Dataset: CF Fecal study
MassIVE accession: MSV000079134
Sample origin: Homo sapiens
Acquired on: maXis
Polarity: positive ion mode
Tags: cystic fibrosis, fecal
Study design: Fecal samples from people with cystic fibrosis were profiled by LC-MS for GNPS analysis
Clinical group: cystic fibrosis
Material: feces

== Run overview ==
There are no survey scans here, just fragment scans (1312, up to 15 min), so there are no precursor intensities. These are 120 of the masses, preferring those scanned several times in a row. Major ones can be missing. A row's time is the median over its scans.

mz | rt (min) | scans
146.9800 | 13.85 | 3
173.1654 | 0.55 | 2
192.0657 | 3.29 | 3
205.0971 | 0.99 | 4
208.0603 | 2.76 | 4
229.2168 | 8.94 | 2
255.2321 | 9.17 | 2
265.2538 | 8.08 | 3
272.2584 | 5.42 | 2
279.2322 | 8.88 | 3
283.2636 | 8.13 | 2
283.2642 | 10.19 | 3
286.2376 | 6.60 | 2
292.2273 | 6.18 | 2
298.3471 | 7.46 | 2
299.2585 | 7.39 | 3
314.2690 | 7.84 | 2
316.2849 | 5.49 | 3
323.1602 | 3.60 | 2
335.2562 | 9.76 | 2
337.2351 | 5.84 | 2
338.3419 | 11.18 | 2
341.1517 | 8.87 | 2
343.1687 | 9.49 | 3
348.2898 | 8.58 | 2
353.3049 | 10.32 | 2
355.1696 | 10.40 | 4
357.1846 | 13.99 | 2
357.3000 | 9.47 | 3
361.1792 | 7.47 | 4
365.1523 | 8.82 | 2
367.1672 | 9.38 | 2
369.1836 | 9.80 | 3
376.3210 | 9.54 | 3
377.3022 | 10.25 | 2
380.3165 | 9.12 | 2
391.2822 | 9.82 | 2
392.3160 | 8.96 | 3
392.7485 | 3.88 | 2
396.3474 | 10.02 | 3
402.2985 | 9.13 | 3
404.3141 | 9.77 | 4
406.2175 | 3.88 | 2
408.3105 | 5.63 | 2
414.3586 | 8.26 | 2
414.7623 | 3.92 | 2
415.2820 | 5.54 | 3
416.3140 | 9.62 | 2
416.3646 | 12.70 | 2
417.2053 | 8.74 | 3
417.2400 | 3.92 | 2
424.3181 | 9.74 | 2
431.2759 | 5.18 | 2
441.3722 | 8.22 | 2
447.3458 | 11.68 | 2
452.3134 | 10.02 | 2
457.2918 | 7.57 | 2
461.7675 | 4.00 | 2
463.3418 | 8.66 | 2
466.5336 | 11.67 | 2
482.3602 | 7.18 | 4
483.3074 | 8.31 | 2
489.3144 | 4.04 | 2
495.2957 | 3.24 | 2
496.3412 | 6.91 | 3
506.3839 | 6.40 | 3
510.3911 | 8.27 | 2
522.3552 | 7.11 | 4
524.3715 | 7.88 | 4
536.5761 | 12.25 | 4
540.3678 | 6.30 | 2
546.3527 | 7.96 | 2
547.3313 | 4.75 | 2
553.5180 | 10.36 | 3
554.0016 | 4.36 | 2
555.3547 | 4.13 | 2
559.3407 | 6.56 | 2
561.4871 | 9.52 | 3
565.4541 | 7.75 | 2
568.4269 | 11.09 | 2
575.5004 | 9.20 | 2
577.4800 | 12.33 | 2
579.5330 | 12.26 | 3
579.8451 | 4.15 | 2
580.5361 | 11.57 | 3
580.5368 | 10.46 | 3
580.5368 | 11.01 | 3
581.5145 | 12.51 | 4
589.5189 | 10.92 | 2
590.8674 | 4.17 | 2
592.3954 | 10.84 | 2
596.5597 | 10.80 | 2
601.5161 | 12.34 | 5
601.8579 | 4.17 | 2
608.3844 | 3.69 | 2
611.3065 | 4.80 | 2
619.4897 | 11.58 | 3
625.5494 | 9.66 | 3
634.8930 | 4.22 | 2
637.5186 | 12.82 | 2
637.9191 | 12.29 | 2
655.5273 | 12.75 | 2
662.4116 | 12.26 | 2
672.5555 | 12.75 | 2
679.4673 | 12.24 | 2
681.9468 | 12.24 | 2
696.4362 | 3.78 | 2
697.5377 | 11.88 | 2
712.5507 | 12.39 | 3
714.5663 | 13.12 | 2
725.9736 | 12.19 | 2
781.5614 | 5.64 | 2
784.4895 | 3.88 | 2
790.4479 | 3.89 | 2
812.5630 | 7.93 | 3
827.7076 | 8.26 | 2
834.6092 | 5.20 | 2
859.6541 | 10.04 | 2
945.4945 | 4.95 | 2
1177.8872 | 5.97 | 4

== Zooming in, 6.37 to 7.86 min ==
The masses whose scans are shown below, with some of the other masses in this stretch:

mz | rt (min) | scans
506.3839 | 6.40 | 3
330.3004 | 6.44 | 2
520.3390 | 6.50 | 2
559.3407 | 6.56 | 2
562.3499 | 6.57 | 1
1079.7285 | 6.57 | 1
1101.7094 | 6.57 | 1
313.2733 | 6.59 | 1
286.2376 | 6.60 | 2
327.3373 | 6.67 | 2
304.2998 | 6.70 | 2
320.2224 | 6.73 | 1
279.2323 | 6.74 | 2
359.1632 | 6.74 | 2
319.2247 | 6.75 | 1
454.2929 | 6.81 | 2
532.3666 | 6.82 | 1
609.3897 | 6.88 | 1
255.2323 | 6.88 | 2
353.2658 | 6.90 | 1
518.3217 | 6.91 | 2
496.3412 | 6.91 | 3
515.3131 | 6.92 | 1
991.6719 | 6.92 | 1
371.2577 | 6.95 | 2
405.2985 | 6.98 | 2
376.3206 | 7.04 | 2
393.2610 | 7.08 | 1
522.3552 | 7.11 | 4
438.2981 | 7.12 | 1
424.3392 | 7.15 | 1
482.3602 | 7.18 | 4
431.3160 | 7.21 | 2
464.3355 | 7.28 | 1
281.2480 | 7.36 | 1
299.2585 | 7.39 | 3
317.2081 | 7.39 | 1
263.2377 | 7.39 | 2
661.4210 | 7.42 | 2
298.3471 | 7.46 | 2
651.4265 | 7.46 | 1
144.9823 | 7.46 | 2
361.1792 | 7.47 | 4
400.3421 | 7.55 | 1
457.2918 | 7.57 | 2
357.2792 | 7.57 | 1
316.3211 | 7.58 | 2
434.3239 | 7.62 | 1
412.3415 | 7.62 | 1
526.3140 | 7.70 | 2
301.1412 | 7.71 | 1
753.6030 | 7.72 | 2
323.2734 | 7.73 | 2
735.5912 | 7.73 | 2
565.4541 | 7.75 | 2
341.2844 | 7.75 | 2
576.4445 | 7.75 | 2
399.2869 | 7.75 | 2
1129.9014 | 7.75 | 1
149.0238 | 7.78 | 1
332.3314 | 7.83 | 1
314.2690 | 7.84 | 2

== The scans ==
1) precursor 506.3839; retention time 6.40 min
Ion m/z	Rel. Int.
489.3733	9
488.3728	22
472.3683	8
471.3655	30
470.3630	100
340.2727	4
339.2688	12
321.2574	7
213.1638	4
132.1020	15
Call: Tentatively leucinodeoxycholic acid, CC(C)CC(NC(=O)CCC(C)C1CCC2C3CCC4CC(O)CCC4(C)C3CC(O)C12C)C(=O)O or a related isomer (C30H51NO5, [M+H]+). Estimated probability 0.51. Class: Steroids and steroid derivatives.
Structure candidates for C30H51NO5 [M+H]+, most likely first:
leucinodeoxycholic acid, CC(C)CC(NC(=O)CCC(C)C1CCC2C3CCC4CC(O)CCC4(C)C3CC(O)C12C)C(=O)O: 0.43
Ile-DCA, CCC(C)C(NC(=O)CCC(C)C1CCC2C3CCC4CC(O)CCC4(C)C3CC(O)C12C)C(=O)O: 0.07
not listed: 0.50
Fragment ions:
488.3728 C30H50NO4+ loss of H2O
470.3630 C30H48NO3+ loss of 2 H2O
213.1638 C16H21+
132.1020 C6H14NO2+

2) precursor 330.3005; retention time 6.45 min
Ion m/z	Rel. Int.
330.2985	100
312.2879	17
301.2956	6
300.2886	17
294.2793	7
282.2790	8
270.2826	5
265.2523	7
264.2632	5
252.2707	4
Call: C19H40NO3+; most likely C19H39NO3 as [M+H]+. No structure assigned. Estimated probability 0.84.
Fragment ions:
330.2985 precursor
312.2879 C19H38NO2+ loss of H2O
300.2886 C18H38NO2+ loss of CH2O
294.2793 C19H36NO+ loss of 2 H2O
282.2790 C18H36NO+ loss of CH4O2
265.2523 C18H33O+

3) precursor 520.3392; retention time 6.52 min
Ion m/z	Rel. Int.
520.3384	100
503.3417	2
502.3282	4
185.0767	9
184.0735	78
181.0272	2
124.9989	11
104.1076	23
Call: Level 3: LPC 18:2 | C26H50NO7P | [M+H]+. The chain is known only by its carbons and double bonds.
Fragment ions:
520.3384 precursor
502.3282 C26H49NO6P+ loss of H2O
184.0735 C5H15NO4P+
124.9989 C2H6O4P+
104.1076 C5H14NO+

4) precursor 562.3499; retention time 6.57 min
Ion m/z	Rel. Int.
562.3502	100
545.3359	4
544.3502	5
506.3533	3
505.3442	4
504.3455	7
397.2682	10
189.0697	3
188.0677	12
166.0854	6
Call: Likely Phe-DCA, CC(CCC(=O)NC(Cc1ccccc1)C(=O)O)C1CCC2C3CCC4CC(O)CCC4(C)C3CC(O)C12C or a close isomer (C33H49NO5, [M+Na]+).

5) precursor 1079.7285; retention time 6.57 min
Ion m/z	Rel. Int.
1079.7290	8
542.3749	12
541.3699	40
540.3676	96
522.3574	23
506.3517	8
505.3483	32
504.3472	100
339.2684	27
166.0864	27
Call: Comes out with scan 4, and together they fit one molecule, C33H49NO5, as [M+Na]+ there and [2M+H]+ here. The ion is then C66H99N2O10+.

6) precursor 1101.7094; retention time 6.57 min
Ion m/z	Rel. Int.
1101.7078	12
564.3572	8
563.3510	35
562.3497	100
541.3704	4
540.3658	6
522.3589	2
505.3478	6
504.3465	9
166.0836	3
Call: Comes out with scan 4, and the two masses fit one molecule, C33H49NO5, as [M+Na]+ there and [2M+Na]+ here. That would make the ion C66H98N2NaO10+.

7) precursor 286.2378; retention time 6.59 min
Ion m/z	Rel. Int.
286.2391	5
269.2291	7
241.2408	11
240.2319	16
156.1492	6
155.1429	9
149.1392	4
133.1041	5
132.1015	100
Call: C16H32NO3+; most likely C16H31NO3 as [M+H]+. No structure assigned. Estimated probability 0.96. Class: Carboxylic acids and derivatives.
Fragment ions:
286.2391 precursor
240.2319 C15H30NO+ loss of CH2O2
155.1429 C10H19O+ loss of C6H13NO2
132.1015 C6H14NO2+ loss of C10H18O

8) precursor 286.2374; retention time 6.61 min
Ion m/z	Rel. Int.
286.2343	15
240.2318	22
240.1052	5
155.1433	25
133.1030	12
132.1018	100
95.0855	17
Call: C16H32NO3+; most likely C16H31NO3 as [M+H]+. No structure assigned. Estimated probability 0.96. Class: Carboxylic acids and derivatives.
Fragment ions:
286.2343 precursor
240.2318 C15H30NO+ loss of CH2O2
155.1433 C10H19O+ loss of C6H13NO2
132.1018 C6H14NO2+ loss of C10H18O
95.0855 C7H11+ loss of C9H21NO3

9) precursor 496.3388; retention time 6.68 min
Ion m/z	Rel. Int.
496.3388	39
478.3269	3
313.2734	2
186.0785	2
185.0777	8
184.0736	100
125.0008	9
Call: Composition C24H51NO7P+; not identified further. Estimated probability 0.99. Class: Glycerophospholipids.
Fragment ions:
496.3388 precursor
184.0736 C5H15NO4P+
125.0008 C2H6O4P+

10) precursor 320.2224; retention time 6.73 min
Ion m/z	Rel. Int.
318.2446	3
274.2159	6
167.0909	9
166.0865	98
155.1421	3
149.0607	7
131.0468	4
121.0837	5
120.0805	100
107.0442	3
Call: Level 2: Phe-C10:0 | C19H29NO3 | [M+H]+ | CCCCCCCCCC(=O)NC(Cc1ccccc1)C(=O)O Stereochemistry is not determined.
Fragment ions:
274.2159 C18H28NO+ loss of CH2O2
166.0865 C9H12NO2+ (piece *NC(Cc1ccccc1)C(=O)O)
155.1421 C10H19O+ (piece *C(=O)CCCCCCCCC)
149.0607 C9H9O2+ (piece *C(Cc1ccccc1)C(=O)O)
120.0805 C8H10N+ phenylalanine immonium

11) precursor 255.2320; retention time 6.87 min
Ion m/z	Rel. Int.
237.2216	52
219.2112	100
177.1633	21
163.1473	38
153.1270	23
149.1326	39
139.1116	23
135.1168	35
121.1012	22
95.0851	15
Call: Composition C16H31O2+; not identified further. Estimated probability 1.00.
Fragment ions:
237.2216 C16H29O+ loss of H2O
219.2112 C16H27+ loss of 2 H2O
177.1633 C13H21+
153.1270 C10H17O+ loss of C6H14O
139.1116 C9H15O+ loss of C7H16O
135.1168 C10H15+
121.1012 C9H13+
95.0851 C7H11+ loss of C9H20O2

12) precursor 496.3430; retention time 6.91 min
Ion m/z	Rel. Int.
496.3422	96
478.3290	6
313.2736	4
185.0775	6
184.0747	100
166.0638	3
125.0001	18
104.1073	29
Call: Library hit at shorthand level: LPC 16:0 | C24H50NO7P | [M+H]+. The spectrum gives chain length, not branching or attachment site. Class: lysophosphatidylcholine.
Fragment ions:
496.3422 precursor
478.3290 C24H49NO6P+ loss of H2O
313.2736 C19H37O3+ loss of C5H14NO4P
184.0747 C12H10NO+
166.0638 C5H13NO3P+
125.0001 C2H6O4P+
104.1073 C5H14NO+

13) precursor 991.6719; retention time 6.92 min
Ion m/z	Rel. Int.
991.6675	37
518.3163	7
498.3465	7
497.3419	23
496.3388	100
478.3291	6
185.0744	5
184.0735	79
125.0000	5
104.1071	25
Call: Appears at about the same time as scan 12, and together they fit one molecule, C24H50NO7P, as [M+H]+ there and [2M+H]+ here. So this ion is probably C48H101N2O14P2+.
Fragment ions:
991.6675 precursor
184.0735 C5H15NO4P+
125.0000 C2H6O4P+
104.1071 C5H14NO+

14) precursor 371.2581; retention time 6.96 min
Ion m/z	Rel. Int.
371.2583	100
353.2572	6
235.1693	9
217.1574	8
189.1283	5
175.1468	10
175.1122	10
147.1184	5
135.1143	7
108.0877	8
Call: Composition C24H35O3+; not identified further.

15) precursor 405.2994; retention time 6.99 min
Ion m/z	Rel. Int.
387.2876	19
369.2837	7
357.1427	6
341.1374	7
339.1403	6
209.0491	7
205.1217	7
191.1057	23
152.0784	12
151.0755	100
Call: Tentatively 11'-Carboxy-gamma-chromanol, Cc1c(O)cc2c(c1C)OC(C)(CCCC(C)CCCC(C)CCC(=O)O)CC2 or a related isomer (C25H40O4, [M+H]+). Estimated probability 0.52. Class: Prenol lipids.
Structure candidates for C25H40O4 [M+H]+, most likely first:
11'-Carboxy-gamma-chromanol, Cc1c(O)cc2c(c1C)OC(C)(CCCC(C)CCCC(C)CCC(=O)O)CC2: 0.40
not listed: 0.60
Fragment ions:
387.2876 C25H39O3+ loss of H2O
205.1217 C13H17O2+
191.1057 C12H15O2+
151.0755 C9H11O2+

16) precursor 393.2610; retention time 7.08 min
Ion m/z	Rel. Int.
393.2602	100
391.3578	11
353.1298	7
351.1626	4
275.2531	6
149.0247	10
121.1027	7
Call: Ion formula probably C21H38NaO5+. A better scan would help confirm this.

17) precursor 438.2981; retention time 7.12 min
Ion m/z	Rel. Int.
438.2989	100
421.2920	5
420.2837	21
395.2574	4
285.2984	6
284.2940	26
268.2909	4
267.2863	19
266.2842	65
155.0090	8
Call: Ion formula probably C21H45NO6P+. A better scan would help confirm this. Estimated probability 0.89.
Fragment ions:
438.2989 precursor
395.2574 C19H40O6P+ loss of C2H5N
284.2940 C18H38NO+ loss of C3H7O5P
266.2842 C18H36N+ loss of C3H9O6P

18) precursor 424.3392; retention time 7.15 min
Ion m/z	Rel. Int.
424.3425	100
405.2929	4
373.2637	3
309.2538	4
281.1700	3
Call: Ion formula probably C25H46NO4+. A better scan would help confirm this.

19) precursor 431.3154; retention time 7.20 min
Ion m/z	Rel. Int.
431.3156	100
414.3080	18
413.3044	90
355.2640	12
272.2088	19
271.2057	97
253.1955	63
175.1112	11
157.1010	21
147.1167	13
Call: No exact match. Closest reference: diosgenin, CC1CCC2(OC1)OC1CC3C4CC=C5CC(O)CCC5(C)C4CCC3(C)C1C2C ([M+H]+ 415.3207), shifted by +15.9949 (+O). Formula C27H42O4, [M+H]+. The formula is firmer than the structure.
Fragment ions:
431.3156 precursor
271.2057 C19H27O+ loss of C8H16O3
253.1955 C19H25+ loss of C8H18O4
175.1112 C12H15O+
157.1010 C12H13+
147.1167 C11H15+

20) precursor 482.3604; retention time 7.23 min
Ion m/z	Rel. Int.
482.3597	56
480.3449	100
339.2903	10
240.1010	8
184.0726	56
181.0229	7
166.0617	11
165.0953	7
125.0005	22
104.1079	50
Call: Probably LPC O-16:0, C24H52NO6P, as [M+H]+. Estimated probability 0.73.
Fragment ions:
482.3597 precursor
339.2903 C21H39O3+
184.0726 C5H15NO4P+
166.0617 C5H13NO3P+
125.0005 C2H6O4P+
104.1079 C5H14NO+

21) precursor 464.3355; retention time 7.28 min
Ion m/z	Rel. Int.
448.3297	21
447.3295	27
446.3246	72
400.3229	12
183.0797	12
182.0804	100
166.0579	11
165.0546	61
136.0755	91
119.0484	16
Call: C27H46NO5+; most likely C27H45NO5 as [M+H]+. No structure assigned. Estimated probability 0.96. Class: Carboxylic acids and derivatives.
Fragment ions:
446.3246 C27H44NO4+ loss of H2O
400.3229 C26H42NO2+ loss of CH2O2 + H2O
183.0797 C13H11O+
182.0804 C9H12NO3+
165.0546 C9H9O3+
136.0755 C8H10NO+
119.0484 C8H7O+

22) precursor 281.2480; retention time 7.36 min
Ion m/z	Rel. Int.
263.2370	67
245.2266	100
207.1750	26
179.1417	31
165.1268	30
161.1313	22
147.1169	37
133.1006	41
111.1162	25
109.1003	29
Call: C18H33O2+; most likely C18H32O2 as [M+H]+. No structure assigned. Estimated probability 0.79.
Fragment ions:
263.2370 C18H31O+ loss of H2O
245.2266 C18H29+ loss of 2 H2O
207.1750 C14H23O+ loss of C4H10O
165.1268 C11H17O+ loss of C7H16O
147.1169 C11H15+
133.1006 C10H13+
111.1162 C8H15+ loss of C10H18O2
109.1003 C8H13+ loss of C10H20O2

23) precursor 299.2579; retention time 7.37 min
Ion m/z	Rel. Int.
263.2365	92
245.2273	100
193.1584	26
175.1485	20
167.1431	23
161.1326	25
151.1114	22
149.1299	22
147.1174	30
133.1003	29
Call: Composition C18H35O3+; not identified further. Estimated probability 0.97.
Fragment ions:
263.2365 C18H31O+ loss of 2 H2O
245.2273 C18H29+ loss of 3 H2O
167.1431 C11H19O+ loss of C7H16O2
161.1326 C12H17+
151.1114 C10H15O+
147.1174 C11H15+
133.1003 C10H13+

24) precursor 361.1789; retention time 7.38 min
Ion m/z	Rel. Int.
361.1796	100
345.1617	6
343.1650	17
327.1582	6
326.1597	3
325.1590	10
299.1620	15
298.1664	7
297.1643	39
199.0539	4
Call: Neutral losses: 2 H2O to 325.1590, CH2O2 + H2O to 297.1643.

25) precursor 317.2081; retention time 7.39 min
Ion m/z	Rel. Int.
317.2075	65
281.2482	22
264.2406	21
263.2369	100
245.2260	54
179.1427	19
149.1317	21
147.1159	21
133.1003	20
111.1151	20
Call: Small ions: 149.1317 C11H17+.

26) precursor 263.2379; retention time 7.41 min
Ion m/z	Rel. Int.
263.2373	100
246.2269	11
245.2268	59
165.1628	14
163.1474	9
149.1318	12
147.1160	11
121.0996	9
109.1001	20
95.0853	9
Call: Appears at about the same time as scan 22, and the two masses fit one molecule, C18H32O2, as [M+H]+ there and [M+H-H2O]+ here. A weak lead: FA 18:2, C18H32O2, [M+H-H2O]+. Estimated probability 0.65.
Fragment ions:
263.2373 precursor
245.2268 C18H29+ loss of H2O
165.1628 C12H21+ loss of C6H10O
163.1474 C12H19+ loss of C6H12O
149.1318 C11H17+ loss of C7H14O
147.1160 C11H15+ loss of C7H16O
95.0853 C7H11+ loss of C11H20O

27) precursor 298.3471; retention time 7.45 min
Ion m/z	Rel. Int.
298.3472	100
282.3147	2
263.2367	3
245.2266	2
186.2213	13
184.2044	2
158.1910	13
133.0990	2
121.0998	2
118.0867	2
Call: Composition C20H44N+; not identified further. Estimated probability 0.96. Class: Organonitrogen compounds.
Fragment ions:
298.3472 precursor
282.3147 C19H40N+ loss of CH4
186.2213 C12H28N+ loss of C8H16
158.1910 C10H24N+ loss of C10H20

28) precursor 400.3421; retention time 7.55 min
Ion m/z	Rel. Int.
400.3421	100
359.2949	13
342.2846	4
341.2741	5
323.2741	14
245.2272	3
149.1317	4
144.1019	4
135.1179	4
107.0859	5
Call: Composition C23H46NO4+; not identified further. A better scan would help confirm this.

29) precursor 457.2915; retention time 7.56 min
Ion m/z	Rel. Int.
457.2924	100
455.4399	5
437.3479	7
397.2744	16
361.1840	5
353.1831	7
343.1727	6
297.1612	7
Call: Ion formula probably C26H42NaO5+. A better scan would help confirm this.

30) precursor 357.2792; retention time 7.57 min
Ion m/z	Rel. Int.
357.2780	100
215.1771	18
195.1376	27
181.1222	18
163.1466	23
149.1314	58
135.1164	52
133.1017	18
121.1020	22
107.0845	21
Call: Composition C24H37O2+; not identified further.

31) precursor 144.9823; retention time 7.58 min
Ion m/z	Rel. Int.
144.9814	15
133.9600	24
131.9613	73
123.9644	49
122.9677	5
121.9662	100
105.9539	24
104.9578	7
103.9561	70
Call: Reads as inorganic or metal-containing ion. Estimated probability 0.80.

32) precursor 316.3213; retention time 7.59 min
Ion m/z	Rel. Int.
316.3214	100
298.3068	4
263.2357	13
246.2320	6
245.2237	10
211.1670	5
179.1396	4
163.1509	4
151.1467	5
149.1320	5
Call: Unknown.

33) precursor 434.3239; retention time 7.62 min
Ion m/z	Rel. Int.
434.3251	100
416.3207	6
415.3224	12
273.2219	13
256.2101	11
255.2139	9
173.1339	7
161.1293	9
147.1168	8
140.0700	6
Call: Composition C24H45NNaO4+; not identified further. This ion alone may not settle the call.

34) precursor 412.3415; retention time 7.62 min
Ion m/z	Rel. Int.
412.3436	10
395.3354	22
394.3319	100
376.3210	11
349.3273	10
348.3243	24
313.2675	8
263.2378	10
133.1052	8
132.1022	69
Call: Composition C24H46NO4+; not identified further. Estimated probability 1.00. Class: Carboxylic acids and derivatives.
Fragment ions:
412.3436 precursor
394.3319 C24H44NO3+ loss of H2O
376.3210 C24H42NO2+ loss of 2 H2O
348.3243 C23H42NO+ loss of CH2O2 + H2O
263.2378 C18H31O+ loss of C6H15NO3
132.1022 C6H14NO2+

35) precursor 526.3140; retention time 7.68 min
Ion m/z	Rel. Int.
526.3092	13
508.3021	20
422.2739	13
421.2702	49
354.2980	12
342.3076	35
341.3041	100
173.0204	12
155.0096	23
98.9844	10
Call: Probably LPS 18:0, C24H48NO9P, as [M+H]+. Estimated probability 0.74.
Fragment ions:
526.3092 precursor
508.3021 C24H47NO8P+ loss of H2O
421.2702 C21H42O6P+ loss of C3H7NO3
354.2980 C21H40NO3+ loss of C3H9O6P
341.3041 C21H41O3+ loss of C3H8NO6P
173.0204 C3H10O6P+
155.0096 C3H8O5P+
98.9844 H4O4P+

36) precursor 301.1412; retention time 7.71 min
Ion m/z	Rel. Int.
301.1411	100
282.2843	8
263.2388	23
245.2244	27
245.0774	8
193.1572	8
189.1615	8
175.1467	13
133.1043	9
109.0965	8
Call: Ion formula probably C16H22NaO4+.

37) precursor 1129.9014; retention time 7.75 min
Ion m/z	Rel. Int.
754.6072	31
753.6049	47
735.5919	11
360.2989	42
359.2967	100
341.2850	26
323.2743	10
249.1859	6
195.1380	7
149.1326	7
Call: Small ions: 149.1326 C11H17+.

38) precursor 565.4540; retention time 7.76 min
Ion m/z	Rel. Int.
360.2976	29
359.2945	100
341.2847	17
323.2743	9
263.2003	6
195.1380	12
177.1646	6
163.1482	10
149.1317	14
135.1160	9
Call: Small ions: 163.1482 C12H19+, 149.1317 C11H17+.

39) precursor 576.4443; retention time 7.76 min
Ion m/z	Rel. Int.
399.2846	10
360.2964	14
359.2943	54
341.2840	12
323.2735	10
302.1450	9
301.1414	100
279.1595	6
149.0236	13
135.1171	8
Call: Small ions: 135.1171 C10H15+.

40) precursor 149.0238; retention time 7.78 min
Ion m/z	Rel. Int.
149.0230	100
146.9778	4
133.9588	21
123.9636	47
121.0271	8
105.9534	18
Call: Reads as inorganic or metal-containing ion. Estimated probability 0.80.

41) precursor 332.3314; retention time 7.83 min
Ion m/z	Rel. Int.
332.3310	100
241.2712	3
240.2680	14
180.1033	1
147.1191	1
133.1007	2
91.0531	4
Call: Tentatively Benzyl-dimethyl-tetradecylammonium, CCCCCCCCCCCCCC[N+](C)(C)Cc1ccccc1 or a related isomer (C23H42N, [M]+). Estimated probability 0.58. Class: Benzene and substituted derivatives. A better scan would help confirm this.
Fragment ions:
332.3310 precursor
240.2680 C16H34N+ loss of C7H8
133.1007 C10H13+ loss of C13H29N

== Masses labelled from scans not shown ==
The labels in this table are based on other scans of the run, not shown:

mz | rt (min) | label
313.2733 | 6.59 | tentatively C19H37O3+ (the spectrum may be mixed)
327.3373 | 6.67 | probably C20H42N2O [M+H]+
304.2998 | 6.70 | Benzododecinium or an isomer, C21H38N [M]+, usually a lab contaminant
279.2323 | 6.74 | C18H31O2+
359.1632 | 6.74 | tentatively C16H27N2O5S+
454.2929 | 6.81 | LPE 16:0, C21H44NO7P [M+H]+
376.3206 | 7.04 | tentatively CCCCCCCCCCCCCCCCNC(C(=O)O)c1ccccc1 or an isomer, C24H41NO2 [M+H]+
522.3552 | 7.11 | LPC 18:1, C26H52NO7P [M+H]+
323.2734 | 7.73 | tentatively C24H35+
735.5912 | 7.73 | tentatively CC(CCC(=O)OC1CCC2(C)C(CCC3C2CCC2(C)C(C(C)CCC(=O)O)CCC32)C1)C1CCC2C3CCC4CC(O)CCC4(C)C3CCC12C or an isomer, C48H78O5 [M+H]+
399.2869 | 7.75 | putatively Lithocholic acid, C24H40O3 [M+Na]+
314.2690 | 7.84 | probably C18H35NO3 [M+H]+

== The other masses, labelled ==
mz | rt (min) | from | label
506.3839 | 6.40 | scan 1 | tentatively leucinodeoxycholic acid or an isomer, C30H51NO5 [M+H]+
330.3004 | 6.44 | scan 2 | probably C19H39NO3 [M+H]+
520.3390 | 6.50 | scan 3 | LPC 18:2, C26H50NO7P [M+H]+
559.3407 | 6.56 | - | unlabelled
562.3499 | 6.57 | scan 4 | likely Phe-DCA or an isomer, C33H49NO5 [M+Na]+
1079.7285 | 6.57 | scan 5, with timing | probably [2M+H]+ of the molecule that gives 562.3499 (likely Phe-DCA or an isomer)
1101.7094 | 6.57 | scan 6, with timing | probably [2M+Na]+ of the molecule that gives 562.3499 (likely Phe-DCA or an isomer)
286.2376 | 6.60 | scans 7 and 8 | probably C16H31NO3 [M+H]+
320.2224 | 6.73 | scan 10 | putatively Phe-C10:0, C19H29NO3 [M+H]+
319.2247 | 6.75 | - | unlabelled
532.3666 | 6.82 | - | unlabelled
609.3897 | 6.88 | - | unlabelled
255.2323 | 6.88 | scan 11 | C16H31O2+
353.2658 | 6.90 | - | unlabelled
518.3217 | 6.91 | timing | probably [M+Na]+ of the molecule that gives 496.3412 (putatively LPC 16:0)
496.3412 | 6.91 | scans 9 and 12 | putatively LPC 16:0, C24H50NO7P [M+H]+
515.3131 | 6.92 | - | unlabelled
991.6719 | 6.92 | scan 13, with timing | probably [2M+H]+ of the molecule that gives 496.3412 (putatively LPC 16:0)
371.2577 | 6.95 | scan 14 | probably C24H35O3+
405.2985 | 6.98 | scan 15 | tentatively 11'-Carboxy-gamma-chromanol or an isomer, C25H40O4 [M+H]+
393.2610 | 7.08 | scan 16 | tentatively C21H38NaO5+
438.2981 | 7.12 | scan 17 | tentatively C21H45NO6P+
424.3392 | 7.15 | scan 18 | tentatively C25H46NO4+
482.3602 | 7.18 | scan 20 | likely LPC O-16:0, C24H52NO6P [M+H]+
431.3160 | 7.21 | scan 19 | probably C27H42O4 [M+H]+
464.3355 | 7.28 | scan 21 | probably C27H45NO5 [M+H]+
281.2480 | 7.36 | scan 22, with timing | probably [M+H]+ of the molecule that gives 263.2377 (tentatively FA 18:2)
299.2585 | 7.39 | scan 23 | C18H35O3+
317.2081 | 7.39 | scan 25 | unlabelled
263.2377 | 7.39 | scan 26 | tentatively FA 18:2, C18H32O2 [M+H-H2O]+
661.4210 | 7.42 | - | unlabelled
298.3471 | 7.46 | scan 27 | C20H44N+
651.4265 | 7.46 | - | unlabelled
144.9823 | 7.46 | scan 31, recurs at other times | probably an inorganic or metal-containing ion (perhaps background, or a peak's tail)
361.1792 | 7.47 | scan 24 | unlabelled
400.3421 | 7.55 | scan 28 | probably C23H46NO4+
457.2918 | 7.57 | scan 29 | tentatively C26H42NaO5+
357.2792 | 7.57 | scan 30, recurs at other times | probably C24H37O2+ (perhaps background, or a peak's tail)
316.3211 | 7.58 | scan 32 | unlabelled
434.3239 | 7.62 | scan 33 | probably C24H45NNaO4+
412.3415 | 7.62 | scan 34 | C24H46NO4+
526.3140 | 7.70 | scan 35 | likely LPS 18:0, C24H48NO9P [M+H]+
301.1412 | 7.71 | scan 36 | tentatively C16H22NaO4+
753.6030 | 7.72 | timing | probably [2M+H]+ of the molecule that gives 399.2869 (putatively Lithocholic acid)
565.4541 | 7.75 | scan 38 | unlabelled
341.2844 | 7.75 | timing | probably [M+H-2H2O]+ of the molecule that gives 399.2869 (putatively Lithocholic acid)
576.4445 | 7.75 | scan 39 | unlabelled
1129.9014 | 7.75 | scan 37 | unlabelled
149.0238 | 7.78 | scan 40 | probably an inorganic or metal-containing ion
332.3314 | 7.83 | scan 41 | tentatively Benzyl-dimethyl-tetradecylammonium or an isomer, C23H42N [M]+, usually a lab contaminant

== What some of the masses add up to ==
- At 6.57 min, 3 masses probably come from one molecule, likely Phe-DCA or an isomer (C33H49NO5): 562.3499 [M+Na]+, 1079.7285 [2M+H]+ and 1101.7094 [2M+Na]+.
- At 6.91 min, 3 masses probably come from one molecule, putatively LPC 16:0 (C24H50NO7P): 496.3412 [M+H]+, 518.3217 [M+Na]+ and 991.6719 [2M+H]+.
- At 7.39 min, 2 masses probably come from one molecule, tentatively FA 18:2 (C18H32O2): 263.2377 [M+H-H2O]+ and 281.2480 [M+H]+.
- At 7.75 min, 3 masses probably come from one molecule, putatively Lithocholic acid (C24H40O3): 399.2869 [M+Na]+, 341.2844 [M+H-2H2O]+ and 753.6030 [2M+H]+.